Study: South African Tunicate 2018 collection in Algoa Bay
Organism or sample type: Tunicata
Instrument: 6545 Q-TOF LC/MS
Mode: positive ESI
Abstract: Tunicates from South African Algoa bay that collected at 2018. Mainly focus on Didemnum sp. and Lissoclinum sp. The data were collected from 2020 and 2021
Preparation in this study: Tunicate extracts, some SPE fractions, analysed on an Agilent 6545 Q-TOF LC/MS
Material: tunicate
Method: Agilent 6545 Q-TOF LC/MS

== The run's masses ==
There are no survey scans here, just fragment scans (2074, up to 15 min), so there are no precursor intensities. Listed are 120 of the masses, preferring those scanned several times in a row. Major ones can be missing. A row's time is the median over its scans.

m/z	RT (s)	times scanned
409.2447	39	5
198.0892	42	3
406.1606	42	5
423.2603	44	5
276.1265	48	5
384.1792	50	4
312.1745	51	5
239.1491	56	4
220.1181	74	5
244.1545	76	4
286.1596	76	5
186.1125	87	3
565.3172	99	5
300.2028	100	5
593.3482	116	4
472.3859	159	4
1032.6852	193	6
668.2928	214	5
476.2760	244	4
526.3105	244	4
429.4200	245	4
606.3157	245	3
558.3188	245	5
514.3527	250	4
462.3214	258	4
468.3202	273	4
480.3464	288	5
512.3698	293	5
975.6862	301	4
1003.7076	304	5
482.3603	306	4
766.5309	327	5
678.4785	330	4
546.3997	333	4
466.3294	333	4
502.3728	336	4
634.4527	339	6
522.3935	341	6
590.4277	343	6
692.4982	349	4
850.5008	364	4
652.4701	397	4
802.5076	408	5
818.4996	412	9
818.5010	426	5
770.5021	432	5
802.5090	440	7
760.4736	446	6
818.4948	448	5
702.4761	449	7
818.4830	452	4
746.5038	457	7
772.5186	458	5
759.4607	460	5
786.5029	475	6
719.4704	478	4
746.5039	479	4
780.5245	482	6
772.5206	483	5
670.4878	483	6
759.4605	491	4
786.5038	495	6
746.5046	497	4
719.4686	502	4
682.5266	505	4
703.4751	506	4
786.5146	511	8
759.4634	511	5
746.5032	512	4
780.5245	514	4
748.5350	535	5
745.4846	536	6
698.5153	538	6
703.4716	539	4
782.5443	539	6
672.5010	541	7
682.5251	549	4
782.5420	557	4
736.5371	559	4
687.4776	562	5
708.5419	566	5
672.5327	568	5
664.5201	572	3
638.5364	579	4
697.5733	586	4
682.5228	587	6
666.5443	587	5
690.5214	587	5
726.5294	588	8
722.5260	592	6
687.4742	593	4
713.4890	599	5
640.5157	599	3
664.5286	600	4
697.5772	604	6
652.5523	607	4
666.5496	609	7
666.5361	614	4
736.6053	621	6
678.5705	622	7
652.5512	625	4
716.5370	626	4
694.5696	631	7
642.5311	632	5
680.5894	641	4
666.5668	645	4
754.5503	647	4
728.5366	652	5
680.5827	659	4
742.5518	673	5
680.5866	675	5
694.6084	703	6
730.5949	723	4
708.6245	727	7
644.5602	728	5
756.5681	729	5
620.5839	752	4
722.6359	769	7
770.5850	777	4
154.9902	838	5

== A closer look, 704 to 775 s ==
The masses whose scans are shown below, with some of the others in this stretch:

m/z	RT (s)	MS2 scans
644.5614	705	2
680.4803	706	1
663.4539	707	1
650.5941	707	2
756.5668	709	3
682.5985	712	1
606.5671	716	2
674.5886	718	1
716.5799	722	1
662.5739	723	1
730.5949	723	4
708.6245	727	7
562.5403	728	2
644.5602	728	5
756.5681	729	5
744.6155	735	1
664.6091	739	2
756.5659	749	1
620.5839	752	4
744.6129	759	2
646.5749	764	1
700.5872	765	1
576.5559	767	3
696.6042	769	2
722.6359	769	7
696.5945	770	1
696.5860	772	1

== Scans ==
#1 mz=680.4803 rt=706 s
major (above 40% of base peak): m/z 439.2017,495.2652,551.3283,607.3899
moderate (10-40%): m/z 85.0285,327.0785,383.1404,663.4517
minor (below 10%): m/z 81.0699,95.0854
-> [M+NH4]+ of C42H63O4P, probably Tris(2,4-di-tert-butylphenyl)phosphate, CC(C)(C)c1ccc(OP(=O)(Oc2ccc(C(C)(C)C)cc2C(C)(C)C)Oc2ccc(C(C)(C)C)cc2C(C)(C)C)c(C(C)(C)C)c1. (p = 0.83).
Peaks: m/z 663.4517 C42H64O4P+ loss of NH3 | m/z 607.3899 C38H56O4P+ loss of C4H11N | m/z 551.3283 C34H48O4P+ loss of C8H19N | m/z 495.2652 C30H40O4P+ loss of C12H27N | m/z 439.2017 C26H32O4P+ | m/z 383.1404 C22H24O4P+ | m/z 95.0854 C7H11+ | m/z 81.0699 C6H9+
Possible structures for C42H63O4P [M+NH4]+ (probability): 83% Tris(2,4-di-tert-butylphenyl)phosphate, CC(C)(C)c1ccc(OP(=O)(Oc2ccc(C(C)(C)C)cc2C(C)(C)C)Oc2ccc(C(C)(C)C)cc2C(C)(C)C)c(C(C)(C)C)c1 | 17% none of these

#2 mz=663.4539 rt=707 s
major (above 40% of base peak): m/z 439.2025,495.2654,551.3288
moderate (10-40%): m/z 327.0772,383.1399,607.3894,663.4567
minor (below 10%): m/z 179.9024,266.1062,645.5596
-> Comes out with scan 1, and the two masses fit one molecule, C42H63O4P, as [M+NH4]+ there and [M+H]+ here. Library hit: Tris(2,4-di-tert-butylphenyl)phosphate; C42H63O4P; [M+H]+; CC(C)(C)c1ccc(OP(=O)(Oc2ccc(C(C)(C)C)cc2C(C)(C)C)Oc2ccc(C(C)(C)C)cc2C(C)(C)C)c(C(C)(C)C)c1.
Peaks: m/z 663.4567 C42H64O4P+ precursor | m/z 607.3894 C38H56O4P+ loss of C4H8 | m/z 551.3288 C34H48O4P+ loss of C8H16 | m/z 495.2654 C30H40O4P+ loss of C12H24 | m/z 439.2025 C26H32O4P+ | m/z 383.1399 C22H24O4P+

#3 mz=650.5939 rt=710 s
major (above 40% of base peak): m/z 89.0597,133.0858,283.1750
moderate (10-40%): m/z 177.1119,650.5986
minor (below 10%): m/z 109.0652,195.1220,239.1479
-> Tentative composition C37H80NO7+. (p = 0.57).
Peaks: m/z 650.5986 C37H80NO7+ precursor | m/z 283.1750 C12H27O7+ | m/z 195.1220 C8H19O5+ | m/z 109.0652 C7H9O+
Possible structures for C37H76O7 [M+NH4]+ (probability): 21% CCCCCCCCCCCCCCCCCCCCCCCCCOCCOCCOCCOCCOCCOCCO (in silico) | 79% none of these

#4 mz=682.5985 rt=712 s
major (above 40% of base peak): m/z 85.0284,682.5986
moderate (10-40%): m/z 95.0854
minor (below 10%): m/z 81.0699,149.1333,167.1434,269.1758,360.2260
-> Best formula C41H76O6 as [M+NH4]+; not identified further.
Peaks: m/z 682.5986 C41H80NO6+ precursor | m/z 269.1758 C15H25O4+ | m/z 167.1434 C11H19O+ | m/z 149.1333 C11H17+ | m/z 95.0854 C7H11+ | m/z 85.0284 C4H5O2+ | m/z 81.0699 C6H9+

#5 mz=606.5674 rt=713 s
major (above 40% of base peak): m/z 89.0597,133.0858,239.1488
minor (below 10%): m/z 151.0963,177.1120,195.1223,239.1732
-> Tentative composition C35H76NO6+. (p = 0.67).
Peaks: m/z 239.1488 C10H23O6+ | m/z 195.1223 C8H19O5+ | m/z 151.0963 C6H15O4+
Possible structures for C35H72O6 [M+NH4]+ (probability): 17% CCCCCCCCCCCCCCCCCCCCCCCCCOCCOCCOCCOCCOCCO (in silico) | 83% none of these

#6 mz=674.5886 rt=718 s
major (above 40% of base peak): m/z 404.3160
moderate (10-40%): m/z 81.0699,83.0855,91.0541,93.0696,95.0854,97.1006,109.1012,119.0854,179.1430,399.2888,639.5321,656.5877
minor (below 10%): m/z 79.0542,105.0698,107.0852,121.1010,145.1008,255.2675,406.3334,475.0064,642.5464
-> Low-mass fragments fit 145.1008 C11H13+, 121.1010 C9H13+, 119.0854 C9H11+, 109.1012 C8H13+, 107.0852 C8H11+, 105.0698 C8H9+, 97.1006 C7H13+, 95.0854 C7H11+, 93.0696 C7H9+, 91.0541 C7H7+, 83.0855 C6H11+, 81.0699 C6H9+, 79.0542 C6H7+.

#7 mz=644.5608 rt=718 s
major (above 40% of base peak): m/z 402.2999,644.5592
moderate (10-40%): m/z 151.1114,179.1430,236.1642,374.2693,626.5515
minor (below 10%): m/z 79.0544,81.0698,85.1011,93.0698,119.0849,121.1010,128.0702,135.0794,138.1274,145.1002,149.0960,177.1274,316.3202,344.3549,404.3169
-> Tentative composition C41H74NO4+. (p = 0.51).
Peaks: m/z 644.5592 C41H74NO4+ precursor | m/z 626.5515 C41H72NO3+ loss of H2O | m/z 404.3169 C25H42NO3+ | m/z 402.2999 C25H40NO3+ | m/z 374.2693 C23H36NO3+ | m/z 316.3202 C19H42NO2+ | m/z 236.1642 C14H22NO2+ | m/z 179.1430 C12H19O+ | m/z 177.1274 C12H17O+ | m/z 151.1114 C10H15O+ | m/z 149.0960 C10H13O+ | m/z 145.1002 C11H13+ | m/z 138.1274 C9H16N+ | m/z 135.0794 C9H11O+ | m/z 128.0702 C6H10NO2+ | m/z 121.1010 C9H13+ | m/z 119.0849 C9H11+ | m/z 93.0698 C7H9+ | m/z 85.1011 C6H13+ | m/z 81.0698 C6H9+ | m/z 79.0544 C6H7+

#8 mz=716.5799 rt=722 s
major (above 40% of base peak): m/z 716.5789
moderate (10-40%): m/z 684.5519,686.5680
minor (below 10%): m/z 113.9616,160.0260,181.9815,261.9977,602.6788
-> Mass differences fit CH2O to 686.5680, CH4O to 684.5519.

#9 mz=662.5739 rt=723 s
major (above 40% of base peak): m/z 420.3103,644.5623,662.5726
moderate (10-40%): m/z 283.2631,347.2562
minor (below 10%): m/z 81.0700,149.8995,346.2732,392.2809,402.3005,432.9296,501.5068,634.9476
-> C41H76NO5+ fits the precursor's mass; [M+H]+ of C41H75NO5. Structure not assigned.
Peaks: m/z 662.5726 C41H76NO5+ precursor | m/z 644.5623 C41H74NO4+ loss of H2O | m/z 420.3103 C25H42NO4+ | m/z 392.2809 C23H38NO4+ | m/z 347.2562 C22H35O3+ | m/z 346.2732 C22H36NO2+ | m/z 283.2631 C18H35O2+ | m/z 81.0700 C6H9+

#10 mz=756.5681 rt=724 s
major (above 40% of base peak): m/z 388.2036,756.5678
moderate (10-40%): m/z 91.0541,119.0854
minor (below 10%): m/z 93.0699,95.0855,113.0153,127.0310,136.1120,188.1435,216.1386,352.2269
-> Candidate ion formulas, none certain: C46H79NO5P+ 0.12. Low-mass fragments fit 119.0854 C9H11+, 91.0541 C7H7+.

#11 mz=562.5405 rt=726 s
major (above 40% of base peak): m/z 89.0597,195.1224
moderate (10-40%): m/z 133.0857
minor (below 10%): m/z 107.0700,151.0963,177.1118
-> Low-mass fragments fit 107.0700 C4H11O3+, 89.0597 C4H9O2+.

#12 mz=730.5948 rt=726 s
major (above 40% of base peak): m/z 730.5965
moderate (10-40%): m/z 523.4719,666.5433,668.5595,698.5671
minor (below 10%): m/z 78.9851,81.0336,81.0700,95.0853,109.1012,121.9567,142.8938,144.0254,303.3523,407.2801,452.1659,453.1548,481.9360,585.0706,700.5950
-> Candidate ion formulas, none certain: C45H80NO6+ 0.33. Mass differences fit CH4O to 698.5671. Low-mass fragments fit 109.1012 C8H13+, 95.0853 C7H11+, 81.0700 C6H9+.

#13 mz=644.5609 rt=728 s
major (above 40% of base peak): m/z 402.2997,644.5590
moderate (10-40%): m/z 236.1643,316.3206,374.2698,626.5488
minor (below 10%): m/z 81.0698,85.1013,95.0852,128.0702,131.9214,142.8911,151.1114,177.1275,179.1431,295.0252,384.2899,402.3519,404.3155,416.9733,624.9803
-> Tentative composition C41H74NO4+. (p = 0.66).
Peaks: m/z 644.5590 C41H74NO4+ precursor | m/z 626.5488 C41H72NO3+ loss of H2O | m/z 404.3155 C25H42NO3+ | m/z 402.2997 C25H40NO3+ | m/z 374.2698 C23H36NO3+ | m/z 316.3206 C19H42NO2+ | m/z 236.1643 C14H22NO2+ | m/z 179.1431 C12H19O+ | m/z 177.1275 C12H17O+ | m/z 151.1114 C10H15O+ | m/z 128.0702 C6H10NO2+ | m/z 95.0852 C7H11+ | m/z 85.1013 C6H13+ | m/z 81.0698 C6H9+

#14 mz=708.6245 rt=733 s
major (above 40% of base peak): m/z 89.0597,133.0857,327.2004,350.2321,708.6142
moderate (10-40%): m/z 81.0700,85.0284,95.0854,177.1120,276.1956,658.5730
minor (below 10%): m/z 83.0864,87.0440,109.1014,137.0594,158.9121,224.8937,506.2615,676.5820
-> Low-mass fragments fit 109.1014 C8H13+, 95.0854 C7H11+, 89.0597 C4H9O2+, 87.0440 C4H7O2+, 85.0284 C4H5O2+, 81.0700 C6H9+.

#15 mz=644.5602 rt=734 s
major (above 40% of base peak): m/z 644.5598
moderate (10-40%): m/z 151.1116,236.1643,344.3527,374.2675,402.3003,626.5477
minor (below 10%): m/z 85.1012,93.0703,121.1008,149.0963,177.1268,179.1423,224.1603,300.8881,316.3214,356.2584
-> Tentative composition C41H74NO4+. (p = 0.51).
Peaks: m/z 644.5598 C41H74NO4+ precursor | m/z 626.5477 C41H72NO3+ loss of H2O | m/z 402.3003 C25H40NO3+ | m/z 374.2675 C23H36NO3+ | m/z 344.3527 C21H46NO2+ | m/z 316.3214 C19H42NO2+ | m/z 236.1643 C14H22NO2+ | m/z 179.1423 C12H19O+ | m/z 177.1268 C12H17O+ | m/z 151.1116 C10H15O+ | m/z 149.0963 C10H13O+ | m/z 121.1008 C9H13+ | m/z 93.0703 C7H9+ | m/z 85.1012 C6H13+

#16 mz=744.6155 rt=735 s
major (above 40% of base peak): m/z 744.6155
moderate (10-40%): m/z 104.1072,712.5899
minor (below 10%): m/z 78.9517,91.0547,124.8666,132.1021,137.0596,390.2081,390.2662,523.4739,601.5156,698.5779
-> Mass differences fit CH4O to 712.5899. Low-mass fragments fit 132.1021 C6H14NO2+, 104.1072 C5H14NO+, 91.0547 C7H7+.

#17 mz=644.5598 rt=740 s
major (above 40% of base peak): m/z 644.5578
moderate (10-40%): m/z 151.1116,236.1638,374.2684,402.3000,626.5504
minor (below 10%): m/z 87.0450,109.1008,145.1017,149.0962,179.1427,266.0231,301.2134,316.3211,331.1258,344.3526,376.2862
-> Tentative composition C41H74NO4+. (p = 0.51).
Peaks: m/z 644.5578 C41H74NO4+ precursor | m/z 626.5504 C41H72NO3+ loss of H2O | m/z 402.3000 C25H40NO3+ | m/z 376.2862 C23H38NO3+ | m/z 374.2684 C23H36NO3+ | m/z 344.3526 C21H46NO2+ | m/z 316.3211 C19H42NO2+ | m/z 236.1638 C14H22NO2+ | m/z 179.1427 C12H19O+ | m/z 151.1116 C10H15O+ | m/z 149.0962 C10H13O+ | m/z 145.1017 C11H13+ | m/z 109.1008 C8H13+ | m/z 87.0450 C4H7O2+

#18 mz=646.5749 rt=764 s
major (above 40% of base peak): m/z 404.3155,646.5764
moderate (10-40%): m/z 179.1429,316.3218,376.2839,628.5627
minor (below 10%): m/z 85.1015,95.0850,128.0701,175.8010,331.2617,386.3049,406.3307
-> C41H76NO4+ fits the precursor's mass; [M+H]+ of C41H75NO4. Structure not assigned.
Peaks: m/z 646.5764 C41H76NO4+ precursor | m/z 628.5627 C41H74NO3+ loss of H2O | m/z 406.3307 C25H44NO3+ | m/z 404.3155 C25H42NO3+ | m/z 376.2839 C23H38NO3+ | m/z 331.2617 C22H35O2+ | m/z 316.3218 C19H42NO2+ | m/z 179.1429 C12H19O+ | m/z 128.0701 C6H10NO2+

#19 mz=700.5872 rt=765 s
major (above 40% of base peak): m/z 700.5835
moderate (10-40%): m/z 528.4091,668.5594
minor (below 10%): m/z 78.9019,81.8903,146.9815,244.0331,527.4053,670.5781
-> Mass differences fit CH2O to 670.5781, CH4O to 668.5594.

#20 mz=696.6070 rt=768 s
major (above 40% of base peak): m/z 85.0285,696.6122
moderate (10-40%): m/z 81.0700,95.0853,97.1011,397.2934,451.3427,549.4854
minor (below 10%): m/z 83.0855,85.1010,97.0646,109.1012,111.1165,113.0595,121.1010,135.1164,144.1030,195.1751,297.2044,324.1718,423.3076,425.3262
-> Low-mass fragments fit 135.1164 C10H15+, 121.1010 C9H13+, 111.1165 C8H15+, 109.1012 C8H13+, 97.1011 C7H13+, 95.0853 C7H11+, 85.1010 C6H13+, 85.0285 C4H5O2+, 83.0855 C6H11+, 81.0700 C6H9+.

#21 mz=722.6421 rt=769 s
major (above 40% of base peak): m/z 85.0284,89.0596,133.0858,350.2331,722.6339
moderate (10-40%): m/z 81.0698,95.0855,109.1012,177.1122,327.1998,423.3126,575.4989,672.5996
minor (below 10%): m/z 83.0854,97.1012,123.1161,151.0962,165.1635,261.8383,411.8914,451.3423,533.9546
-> Low-mass fragments fit 165.1635 C12H21+, 123.1161 C9H15+, 109.1012 C8H13+, 97.1012 C7H13+, 95.0855 C7H11+, 89.0596 C4H9O2+, 85.0284 C4H5O2+, 83.0854 C6H11+, 81.0698 C6H9+.

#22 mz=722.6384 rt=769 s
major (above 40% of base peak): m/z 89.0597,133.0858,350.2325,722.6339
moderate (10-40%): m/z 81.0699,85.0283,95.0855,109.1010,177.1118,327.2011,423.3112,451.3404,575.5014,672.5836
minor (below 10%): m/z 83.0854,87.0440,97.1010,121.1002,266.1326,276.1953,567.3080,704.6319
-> Low-mass fragments fit 109.1010 C8H13+, 97.1010 C7H13+, 95.0855 C7H11+, 89.0597 C4H9O2+, 87.0440 C4H7O2+, 85.0283 C4H5O2+, 83.0854 C6H11+, 81.0699 C6H9+.

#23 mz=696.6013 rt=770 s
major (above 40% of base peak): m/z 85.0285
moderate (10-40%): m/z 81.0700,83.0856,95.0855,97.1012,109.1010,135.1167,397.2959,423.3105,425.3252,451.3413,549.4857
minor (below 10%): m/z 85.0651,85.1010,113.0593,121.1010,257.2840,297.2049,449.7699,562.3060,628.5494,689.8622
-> Low-mass fragments fit 135.1167 C10H15+, 121.1010 C9H13+, 109.1010 C8H13+, 97.1012 C7H13+, 95.0855 C7H11+, 85.1010 C6H13+, 85.0651 C5H9O+, 85.0285 C4H5O2+, 83.0856 C6H11+, 81.0700 C6H9+.

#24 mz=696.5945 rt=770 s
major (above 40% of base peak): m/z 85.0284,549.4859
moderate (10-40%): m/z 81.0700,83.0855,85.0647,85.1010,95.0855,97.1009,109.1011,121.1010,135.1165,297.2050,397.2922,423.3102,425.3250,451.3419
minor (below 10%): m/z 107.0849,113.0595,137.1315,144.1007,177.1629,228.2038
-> Candidate ion formulas, none certain: C45H78NO4+ 0.26. Low-mass fragments fit 135.1165 C10H15+, 121.1010 C9H13+, 109.1011 C8H13+, 107.0849 C8H11+, 97.1009 C7H13+, 95.0855 C7H11+, 85.1010 C6H13+, 85.0284 C4H5O2+, 83.0855 C6H11+, 81.0700 C6H9+.

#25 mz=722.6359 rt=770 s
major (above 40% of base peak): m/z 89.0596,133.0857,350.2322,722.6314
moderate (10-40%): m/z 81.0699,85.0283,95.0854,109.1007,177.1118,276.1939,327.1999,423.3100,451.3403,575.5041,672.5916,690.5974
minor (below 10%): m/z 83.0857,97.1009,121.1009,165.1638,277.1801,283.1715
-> Low-mass fragments fit 165.1638 C12H21+, 121.1009 C9H13+, 109.1007 C8H13+, 97.1009 C7H13+, 95.0854 C7H11+, 89.0596 C4H9O2+, 85.0283 C4H5O2+, 83.0857 C6H11+, 81.0699 C6H9+.

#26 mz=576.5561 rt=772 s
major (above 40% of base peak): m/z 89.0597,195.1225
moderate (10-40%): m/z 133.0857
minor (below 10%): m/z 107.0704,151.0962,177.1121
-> C34H74NO5+; most likely C34H70O5 as [M+NH4]+. No structure assigned. (p = 0.87).
Peaks: m/z 195.1225 C8H19O5+ | m/z 151.0962 C6H15O4+ | m/z 107.0704 C4H11O3+
Possible structures for C34H70O5 [M+NH4]+ (probability): 17% CCCCCCCCCCCCCCCCCCCCCCCCCCOCCOCCOCCOCCO (in silico) | 7% CCCCCCCCCCCCCOCCOCCOCCOCCOCCCCCCCCCCCCC | 76% none of these

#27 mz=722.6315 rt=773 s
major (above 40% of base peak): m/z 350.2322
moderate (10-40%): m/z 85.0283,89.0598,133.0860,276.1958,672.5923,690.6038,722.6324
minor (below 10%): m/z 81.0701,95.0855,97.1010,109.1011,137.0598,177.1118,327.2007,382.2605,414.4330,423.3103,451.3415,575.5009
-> Mass differences fit CH4O to 690.6038. Low-mass fragments fit 109.1011 C8H13+, 95.0855 C7H11+, 89.0598 C4H9O2+, 85.0283 C4H5O2+, 81.0701 C6H9+.

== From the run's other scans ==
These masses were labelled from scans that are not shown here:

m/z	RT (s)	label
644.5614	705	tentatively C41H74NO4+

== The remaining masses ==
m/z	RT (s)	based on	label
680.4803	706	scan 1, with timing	probably [M+NH4]+ of the molecule that gives 663.4539 (putatively Tris(2,4-di-tert-butylphenyl)phosphate), usually a lab contaminant
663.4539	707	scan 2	putatively Tris(2,4-di-tert-butylphenyl)phosphate, C42H63O4P [M+H]+, usually a lab contaminant
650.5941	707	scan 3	tentatively C37H80NO7+
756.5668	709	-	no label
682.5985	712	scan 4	probably C41H76O6 [M+NH4]+
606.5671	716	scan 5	tentatively C35H76NO6+
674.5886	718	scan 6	no label
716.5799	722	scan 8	no label
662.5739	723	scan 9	probably C41H75NO5 [M+H]+
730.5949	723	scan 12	no label
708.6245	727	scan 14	no label
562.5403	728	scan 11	no label
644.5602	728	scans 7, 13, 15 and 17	tentatively C41H74NO4+
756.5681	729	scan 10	no label
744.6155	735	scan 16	no label
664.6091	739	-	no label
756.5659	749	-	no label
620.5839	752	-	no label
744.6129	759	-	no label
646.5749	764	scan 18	probably C41H75NO4 [M+H]+
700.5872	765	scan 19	no label
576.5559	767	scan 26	probably C34H70O5 [M+NH4]+
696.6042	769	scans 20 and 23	no label
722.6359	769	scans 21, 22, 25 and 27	no label
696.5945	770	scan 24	no label
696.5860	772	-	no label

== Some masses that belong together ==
- At 707 s, 2 masses probably come from one molecule, putatively Tris(2,4-di-tert-butylphenyl)phosphate (C42H63O4P), usually a lab contaminant: 663.4539 [M+H]+ and 680.4803 [M+NH4]+.